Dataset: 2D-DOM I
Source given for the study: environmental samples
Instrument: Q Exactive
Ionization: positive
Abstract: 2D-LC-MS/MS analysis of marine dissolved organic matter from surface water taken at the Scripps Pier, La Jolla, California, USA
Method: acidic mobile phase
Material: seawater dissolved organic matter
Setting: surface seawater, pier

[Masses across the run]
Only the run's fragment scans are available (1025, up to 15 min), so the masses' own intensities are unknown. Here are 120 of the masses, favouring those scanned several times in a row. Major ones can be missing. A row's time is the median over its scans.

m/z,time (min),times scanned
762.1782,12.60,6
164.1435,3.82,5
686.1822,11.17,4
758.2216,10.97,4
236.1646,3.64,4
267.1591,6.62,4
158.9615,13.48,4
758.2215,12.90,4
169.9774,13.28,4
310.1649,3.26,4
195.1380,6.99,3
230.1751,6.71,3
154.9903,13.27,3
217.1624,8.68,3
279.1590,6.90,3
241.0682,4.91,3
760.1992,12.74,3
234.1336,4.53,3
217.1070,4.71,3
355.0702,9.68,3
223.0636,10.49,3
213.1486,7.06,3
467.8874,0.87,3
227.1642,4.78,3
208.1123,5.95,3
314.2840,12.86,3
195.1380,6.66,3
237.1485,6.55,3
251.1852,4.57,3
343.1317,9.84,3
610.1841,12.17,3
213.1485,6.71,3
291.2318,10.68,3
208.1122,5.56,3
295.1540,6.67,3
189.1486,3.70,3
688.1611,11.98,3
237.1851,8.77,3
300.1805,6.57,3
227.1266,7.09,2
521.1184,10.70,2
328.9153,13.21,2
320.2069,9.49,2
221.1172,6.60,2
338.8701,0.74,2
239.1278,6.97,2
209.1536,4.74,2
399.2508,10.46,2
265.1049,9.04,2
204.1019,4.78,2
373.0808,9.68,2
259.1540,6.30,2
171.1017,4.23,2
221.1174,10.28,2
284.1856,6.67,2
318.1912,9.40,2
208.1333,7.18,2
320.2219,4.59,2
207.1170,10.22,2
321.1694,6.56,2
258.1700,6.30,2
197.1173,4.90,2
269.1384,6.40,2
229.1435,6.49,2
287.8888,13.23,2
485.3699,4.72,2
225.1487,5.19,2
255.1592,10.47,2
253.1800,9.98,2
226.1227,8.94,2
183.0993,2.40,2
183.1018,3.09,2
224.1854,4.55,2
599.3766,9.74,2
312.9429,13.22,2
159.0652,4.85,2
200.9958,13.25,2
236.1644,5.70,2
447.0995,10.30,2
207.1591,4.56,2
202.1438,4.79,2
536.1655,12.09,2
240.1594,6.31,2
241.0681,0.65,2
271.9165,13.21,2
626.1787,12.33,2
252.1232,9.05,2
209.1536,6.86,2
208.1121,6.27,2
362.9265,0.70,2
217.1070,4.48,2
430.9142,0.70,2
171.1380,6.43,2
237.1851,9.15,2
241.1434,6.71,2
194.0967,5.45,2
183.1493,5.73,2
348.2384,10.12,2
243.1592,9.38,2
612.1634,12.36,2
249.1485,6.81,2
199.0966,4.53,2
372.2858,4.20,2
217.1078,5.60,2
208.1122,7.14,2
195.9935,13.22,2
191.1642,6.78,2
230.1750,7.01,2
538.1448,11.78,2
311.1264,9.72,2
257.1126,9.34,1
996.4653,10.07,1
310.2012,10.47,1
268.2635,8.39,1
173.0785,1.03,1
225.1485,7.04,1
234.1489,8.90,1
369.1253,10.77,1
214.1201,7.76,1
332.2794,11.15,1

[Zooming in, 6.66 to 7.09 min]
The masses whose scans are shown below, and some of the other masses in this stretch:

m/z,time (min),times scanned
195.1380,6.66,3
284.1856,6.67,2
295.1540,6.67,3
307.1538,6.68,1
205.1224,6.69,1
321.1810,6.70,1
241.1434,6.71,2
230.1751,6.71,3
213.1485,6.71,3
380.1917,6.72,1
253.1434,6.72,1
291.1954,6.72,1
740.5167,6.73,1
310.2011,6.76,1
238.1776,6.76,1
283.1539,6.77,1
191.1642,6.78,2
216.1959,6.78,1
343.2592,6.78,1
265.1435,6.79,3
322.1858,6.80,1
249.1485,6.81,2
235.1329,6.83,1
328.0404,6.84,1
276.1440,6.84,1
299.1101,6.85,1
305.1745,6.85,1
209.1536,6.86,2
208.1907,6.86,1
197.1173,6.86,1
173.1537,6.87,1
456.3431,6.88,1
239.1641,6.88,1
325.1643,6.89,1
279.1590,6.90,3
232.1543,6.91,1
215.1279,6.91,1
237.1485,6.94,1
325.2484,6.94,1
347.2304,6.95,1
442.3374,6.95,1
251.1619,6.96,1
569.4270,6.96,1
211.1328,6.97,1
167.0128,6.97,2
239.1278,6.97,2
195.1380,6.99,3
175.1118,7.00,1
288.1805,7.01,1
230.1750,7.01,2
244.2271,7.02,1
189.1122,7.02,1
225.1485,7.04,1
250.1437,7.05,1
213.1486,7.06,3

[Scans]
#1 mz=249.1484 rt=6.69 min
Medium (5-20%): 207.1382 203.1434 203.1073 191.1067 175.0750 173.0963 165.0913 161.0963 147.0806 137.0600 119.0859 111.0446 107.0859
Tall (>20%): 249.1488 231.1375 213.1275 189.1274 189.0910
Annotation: Peaks explained: 213.1275 C15H17O+, 189.1274 C13H17O+, 189.0910 C12H13O2+, 175.0750 C11H11O2+. The ion is C15H21O3+.

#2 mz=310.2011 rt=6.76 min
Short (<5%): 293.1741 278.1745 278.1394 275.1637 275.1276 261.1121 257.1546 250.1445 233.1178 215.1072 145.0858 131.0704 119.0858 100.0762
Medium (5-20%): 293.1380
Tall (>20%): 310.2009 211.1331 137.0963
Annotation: The ion is C17H28NO4+.

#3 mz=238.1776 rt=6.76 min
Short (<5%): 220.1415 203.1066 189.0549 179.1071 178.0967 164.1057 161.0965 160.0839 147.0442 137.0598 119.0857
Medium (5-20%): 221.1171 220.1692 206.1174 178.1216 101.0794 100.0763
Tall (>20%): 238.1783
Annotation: The ion is C12H25NNaO2+. Another ion of the same compound would help confirm this.

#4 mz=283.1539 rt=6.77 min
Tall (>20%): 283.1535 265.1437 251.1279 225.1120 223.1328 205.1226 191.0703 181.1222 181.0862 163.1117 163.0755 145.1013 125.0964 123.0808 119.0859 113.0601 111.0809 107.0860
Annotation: Fragment formulas: 223.1328 C13H19O3+, 181.0862 C10H13O3+. The ion is C15H23O5+.

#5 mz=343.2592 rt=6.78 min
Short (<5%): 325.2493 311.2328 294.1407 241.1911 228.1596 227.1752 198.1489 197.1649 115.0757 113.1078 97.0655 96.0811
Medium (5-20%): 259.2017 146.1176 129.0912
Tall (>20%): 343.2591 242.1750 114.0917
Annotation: Peaks explained: 259.2017 C13H27N2O3+, 242.1750 C13H24NO3+, 241.1911 C13H25N2O2+, 146.1176 C7H16NO2+, 129.0912 C7H13O2+, 114.0917 C6H12NO+. Ion C18H35N2O4+, likely [M+H]+ of C18H34N2O4; structure open.

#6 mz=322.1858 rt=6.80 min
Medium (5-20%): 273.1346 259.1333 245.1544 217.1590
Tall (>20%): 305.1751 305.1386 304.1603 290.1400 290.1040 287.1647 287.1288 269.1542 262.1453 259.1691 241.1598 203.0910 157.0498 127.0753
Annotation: Best ion formula, uncertain: C14H28NO7+. This spectrum alone may not be enough to confirm it.

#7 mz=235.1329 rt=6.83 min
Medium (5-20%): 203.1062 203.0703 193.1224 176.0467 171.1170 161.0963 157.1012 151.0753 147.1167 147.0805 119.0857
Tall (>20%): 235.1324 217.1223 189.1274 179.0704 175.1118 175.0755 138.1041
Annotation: The ion is C14H19O3+.

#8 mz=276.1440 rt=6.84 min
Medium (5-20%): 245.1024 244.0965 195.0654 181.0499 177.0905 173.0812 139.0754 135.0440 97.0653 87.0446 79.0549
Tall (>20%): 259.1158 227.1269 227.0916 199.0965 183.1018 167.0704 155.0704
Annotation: Ion C12H22NO6+, likely [M+NH4]+ of C12H18O6; structure open.

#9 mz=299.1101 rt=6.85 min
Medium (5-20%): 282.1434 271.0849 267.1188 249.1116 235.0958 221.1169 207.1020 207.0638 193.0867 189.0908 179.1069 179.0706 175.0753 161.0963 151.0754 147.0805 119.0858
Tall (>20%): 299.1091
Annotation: [M+Na]+ of C12H20O7; best candidate, uncertain: Triethyl citrate, CCOC(=O)CC(O)(CC(=O)OCC)C(=O)OCC. Another ion of the same compound would help confirm this.

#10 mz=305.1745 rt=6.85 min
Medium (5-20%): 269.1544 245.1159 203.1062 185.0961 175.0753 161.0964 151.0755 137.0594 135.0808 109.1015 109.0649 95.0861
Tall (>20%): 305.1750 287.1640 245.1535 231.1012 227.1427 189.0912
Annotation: Fragments: 287.1640 C18H23O3+, 231.1012 C14H15O3+, 227.1427 C16H19O+. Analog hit: parthenolide | C=C1C(=O)OC2C1CCC(C)=CCCC1(C)OC21 | [M+H]+ | delta +56.0262 | +C3H4O. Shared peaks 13, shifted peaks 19. Likely C18H24O4, observed as [M+H]+. The formula is firmer than the structure.

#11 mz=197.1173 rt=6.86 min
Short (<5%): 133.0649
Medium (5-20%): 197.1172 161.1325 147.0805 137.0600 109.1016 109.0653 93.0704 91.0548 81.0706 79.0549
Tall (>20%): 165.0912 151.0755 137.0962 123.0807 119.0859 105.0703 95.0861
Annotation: Assigned ions: 151.0755 C9H11O2+, 137.0962 C9H13O+, 123.0807 C8H11O+. The ion is C11H17O3+.

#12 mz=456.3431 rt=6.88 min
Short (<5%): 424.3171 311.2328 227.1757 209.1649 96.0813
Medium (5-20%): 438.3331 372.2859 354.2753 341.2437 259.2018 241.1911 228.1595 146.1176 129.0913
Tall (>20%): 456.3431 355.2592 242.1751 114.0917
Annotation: Ion C24H46N3O5+, likely [M+H]+ of C24H45N3O5; structure open. Class: Fatty Acyls.

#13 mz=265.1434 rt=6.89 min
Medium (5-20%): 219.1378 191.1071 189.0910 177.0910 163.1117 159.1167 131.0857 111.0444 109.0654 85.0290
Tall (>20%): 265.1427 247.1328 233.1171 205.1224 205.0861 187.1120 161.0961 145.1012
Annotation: The ion is C15H21O4+.

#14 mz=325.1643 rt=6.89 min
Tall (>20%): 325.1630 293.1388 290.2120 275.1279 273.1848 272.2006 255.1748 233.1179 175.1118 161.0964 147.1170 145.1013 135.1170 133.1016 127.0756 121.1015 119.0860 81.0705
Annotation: Precursor loses CH4O to 293.1388, C6H12O6 to 145.1013. Small ions: 147.1170 C11H15+, 145.1013 C11H13+, 133.1016 C10H13+, 127.0756 C7H11O2+, 81.0705 C6H9+.

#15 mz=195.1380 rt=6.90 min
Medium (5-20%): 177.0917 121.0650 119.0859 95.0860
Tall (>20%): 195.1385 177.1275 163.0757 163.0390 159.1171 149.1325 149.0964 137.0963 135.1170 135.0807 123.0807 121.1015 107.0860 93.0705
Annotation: The ion is C12H19O2+.

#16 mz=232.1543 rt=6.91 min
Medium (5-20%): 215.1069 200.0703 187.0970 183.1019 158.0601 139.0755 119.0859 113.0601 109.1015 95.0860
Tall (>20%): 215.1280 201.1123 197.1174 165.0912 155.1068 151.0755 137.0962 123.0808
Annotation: Assigned product ions: 215.1280 C11H19O4+, 201.1123 C10H17O4+, 197.1174 C11H17O3+, 165.0912 C10H13O2+, 151.0755 C9H11O2+, 137.0962 C9H13O+. The ion is C11H22NO4+.

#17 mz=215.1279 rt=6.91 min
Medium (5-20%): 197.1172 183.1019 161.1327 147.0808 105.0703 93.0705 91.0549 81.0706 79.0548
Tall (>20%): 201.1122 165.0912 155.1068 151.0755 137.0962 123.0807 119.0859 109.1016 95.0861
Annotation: The ion is C11H19O4+.

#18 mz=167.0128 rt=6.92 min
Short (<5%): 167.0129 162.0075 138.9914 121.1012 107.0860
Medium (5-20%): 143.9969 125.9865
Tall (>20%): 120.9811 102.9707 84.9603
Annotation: Likely inorganic or metal-containing ion.

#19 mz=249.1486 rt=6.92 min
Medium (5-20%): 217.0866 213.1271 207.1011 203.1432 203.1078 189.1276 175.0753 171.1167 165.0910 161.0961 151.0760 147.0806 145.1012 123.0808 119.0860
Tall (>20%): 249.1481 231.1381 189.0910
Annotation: Ion C15H21O3+, likely [M+H]+ of C15H20O3; structure open.

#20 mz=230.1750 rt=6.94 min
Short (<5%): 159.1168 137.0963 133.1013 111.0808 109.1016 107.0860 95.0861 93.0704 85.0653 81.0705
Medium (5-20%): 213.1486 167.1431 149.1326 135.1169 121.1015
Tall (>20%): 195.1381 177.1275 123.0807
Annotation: Ion C12H24NO3+, likely [M+NH4]+ of C12H20O3; structure open.

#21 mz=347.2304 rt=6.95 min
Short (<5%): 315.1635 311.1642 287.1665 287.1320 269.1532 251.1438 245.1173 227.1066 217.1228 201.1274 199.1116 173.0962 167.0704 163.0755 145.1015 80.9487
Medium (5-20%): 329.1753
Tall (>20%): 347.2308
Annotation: Small ions: 145.1015 C11H13+.

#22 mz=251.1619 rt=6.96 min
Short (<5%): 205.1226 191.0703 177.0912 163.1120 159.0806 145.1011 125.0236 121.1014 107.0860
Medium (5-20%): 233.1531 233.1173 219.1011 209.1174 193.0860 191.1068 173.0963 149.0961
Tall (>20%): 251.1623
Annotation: Unknown.

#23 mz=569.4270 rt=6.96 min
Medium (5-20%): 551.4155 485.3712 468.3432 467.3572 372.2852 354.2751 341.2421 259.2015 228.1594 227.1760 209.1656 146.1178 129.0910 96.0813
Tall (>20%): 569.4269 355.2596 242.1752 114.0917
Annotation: Ion C30H57N4O6+, likely [M+H]+ of C30H56N4O6; structure open. Class: Fatty Acyls.
Possible structures for C30H56N4O6 [M+H]+ (probability):
  14% CCCCC(=O)NCCCCCC(=O)NCCCCCC(=O)NCCCCCC(=O)NCCCCCC(=O)OC (in silico)
  86% other

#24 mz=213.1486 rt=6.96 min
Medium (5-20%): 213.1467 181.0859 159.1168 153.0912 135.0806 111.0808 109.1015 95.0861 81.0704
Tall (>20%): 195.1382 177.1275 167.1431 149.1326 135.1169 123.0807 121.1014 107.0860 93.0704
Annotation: Appears at about the same time as scan 20, and together they fit one molecule, C12H20O3, as [M+NH4]+ there and [M+H]+ here. The ion is then C12H21O3+.

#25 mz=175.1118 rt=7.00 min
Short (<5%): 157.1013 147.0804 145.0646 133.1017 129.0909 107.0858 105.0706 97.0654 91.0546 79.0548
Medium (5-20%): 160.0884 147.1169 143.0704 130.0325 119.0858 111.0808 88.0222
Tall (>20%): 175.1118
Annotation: The ion is C12H15O+.
Possible structures for C12H16O2 [M+H-H2O]+ (probability):
  39% Thymol acetate, CC(=O)Oc1cc(C)ccc1C(C)C
  61% other

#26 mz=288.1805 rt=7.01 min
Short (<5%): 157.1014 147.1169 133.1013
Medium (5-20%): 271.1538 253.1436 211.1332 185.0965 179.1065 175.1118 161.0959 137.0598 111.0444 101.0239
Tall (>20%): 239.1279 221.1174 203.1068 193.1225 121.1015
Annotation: The ion is C14H26NO5+.

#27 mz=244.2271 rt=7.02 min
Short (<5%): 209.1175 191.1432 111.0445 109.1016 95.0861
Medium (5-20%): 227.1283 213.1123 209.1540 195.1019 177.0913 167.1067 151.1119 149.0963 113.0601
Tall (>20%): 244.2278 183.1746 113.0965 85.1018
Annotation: Assigned ions: 183.1746 C12H23O+, 113.0965 C7H13O+, 85.1018 C6H13+. Best ion formula, uncertain: C14H30NO2+.

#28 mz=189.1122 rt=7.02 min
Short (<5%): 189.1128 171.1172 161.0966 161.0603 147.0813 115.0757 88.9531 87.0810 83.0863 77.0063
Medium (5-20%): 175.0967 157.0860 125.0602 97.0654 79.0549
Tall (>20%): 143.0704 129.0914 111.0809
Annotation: Ion C9H17O4+, likely [M+H]+ of C9H16O4; structure open.

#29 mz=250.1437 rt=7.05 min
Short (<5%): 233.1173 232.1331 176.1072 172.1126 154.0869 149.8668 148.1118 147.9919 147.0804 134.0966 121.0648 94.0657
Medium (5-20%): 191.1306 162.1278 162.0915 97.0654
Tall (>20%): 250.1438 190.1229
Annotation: The ion is C14H20NO3+.

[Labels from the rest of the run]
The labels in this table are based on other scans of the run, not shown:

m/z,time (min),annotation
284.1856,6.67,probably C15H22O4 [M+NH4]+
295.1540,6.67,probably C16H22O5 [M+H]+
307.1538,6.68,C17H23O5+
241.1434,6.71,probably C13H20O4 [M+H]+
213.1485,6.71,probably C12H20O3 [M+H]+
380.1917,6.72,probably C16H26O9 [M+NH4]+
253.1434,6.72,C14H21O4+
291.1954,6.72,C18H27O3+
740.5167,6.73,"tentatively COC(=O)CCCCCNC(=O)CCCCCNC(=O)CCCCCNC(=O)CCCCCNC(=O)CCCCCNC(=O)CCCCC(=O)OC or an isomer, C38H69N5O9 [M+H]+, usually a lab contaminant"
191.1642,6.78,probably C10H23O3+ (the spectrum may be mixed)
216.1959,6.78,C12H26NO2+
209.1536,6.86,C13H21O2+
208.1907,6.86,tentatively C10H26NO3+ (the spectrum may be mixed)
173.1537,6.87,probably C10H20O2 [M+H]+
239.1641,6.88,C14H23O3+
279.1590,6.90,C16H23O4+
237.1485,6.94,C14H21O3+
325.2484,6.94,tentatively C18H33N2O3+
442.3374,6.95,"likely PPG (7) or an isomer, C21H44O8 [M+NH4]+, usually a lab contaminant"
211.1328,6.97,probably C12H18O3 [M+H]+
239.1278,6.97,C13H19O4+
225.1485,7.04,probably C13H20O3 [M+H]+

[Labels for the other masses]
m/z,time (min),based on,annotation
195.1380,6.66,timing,probably [M+H-H2O]+ of the molecule that gives 213.1485 (C12H20O3)
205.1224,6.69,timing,probably [M+H-2H2O]+ of the molecule that gives 241.1434 (C13H20O4)
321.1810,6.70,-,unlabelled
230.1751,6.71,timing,probably [M+NH4]+ of the molecule that gives 213.1485 (C12H20O3)
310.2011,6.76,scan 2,C17H28NO4+
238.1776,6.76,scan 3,probably C12H25NNaO2+
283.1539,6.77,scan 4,C15H23O5+
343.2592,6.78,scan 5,probably C18H34N2O4 [M+H]+
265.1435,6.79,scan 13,C15H21O4+
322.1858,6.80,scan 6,tentatively C14H28NO7+
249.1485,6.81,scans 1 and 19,probably C15H20O3 [M+H]+
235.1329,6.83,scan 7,C14H19O3+
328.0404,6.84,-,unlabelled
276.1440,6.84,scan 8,probably C12H18O6 [M+NH4]+
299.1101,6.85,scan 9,"tentatively Triethyl citrate, C12H20O7 [M+Na]+, usually a lab contaminant"
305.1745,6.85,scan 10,probably C18H24O4 [M+H]+
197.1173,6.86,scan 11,C11H17O3+
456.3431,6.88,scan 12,probably C24H45N3O5 [M+H]+
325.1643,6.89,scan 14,unlabelled
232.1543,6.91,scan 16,C11H22NO4+
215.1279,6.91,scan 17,C11H19O4+
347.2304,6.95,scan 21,unlabelled
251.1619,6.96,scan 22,unlabelled
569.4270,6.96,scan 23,probably C30H56N4O6 [M+H]+
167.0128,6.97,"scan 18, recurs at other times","probably an inorganic or metal-containing ion (perhaps background, or a peak's tail)"
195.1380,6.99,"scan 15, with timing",probably [M+H-H2O]+ of the molecule that gives 230.1750 (C12H20O3)
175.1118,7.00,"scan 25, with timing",probably [M+H-2H2O]+ of the molecule that gives 211.1328 (C12H18O3)
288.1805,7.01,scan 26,C14H26NO5+
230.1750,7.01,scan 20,probably C12H20O3 [M+NH4]+
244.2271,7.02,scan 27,tentatively C14H30NO2+
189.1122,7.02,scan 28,probably C9H16O4 [M+H]+
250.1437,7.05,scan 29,C14H20NO3+
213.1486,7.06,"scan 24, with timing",probably [M+H]+ of the molecule that gives 230.1750 (C12H20O3)

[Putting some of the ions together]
- At 6.71 min, 2 masses probably come from one molecule, C13H20O4: 241.1434 [M+H]+ and 205.1224 [M+H-2H2O]+.
- At 6.71 min, 3 masses probably come from one molecule, C12H20O3: 213.1485 [M+H]+, 230.1751 [M+NH4]+ and 195.1380 [M+H-H2O]+.
- At 6.97 min, 2 masses probably come from one molecule, C12H18O3: 211.1328 [M+H]+ and 175.1118 [M+H-2H2O]+.
- At 7.01 min, 3 masses probably come from one molecule, C12H20O3: 230.1750 [M+NH4]+, 213.1486 [M+H]+ and 195.1380 [M+H-H2O]+.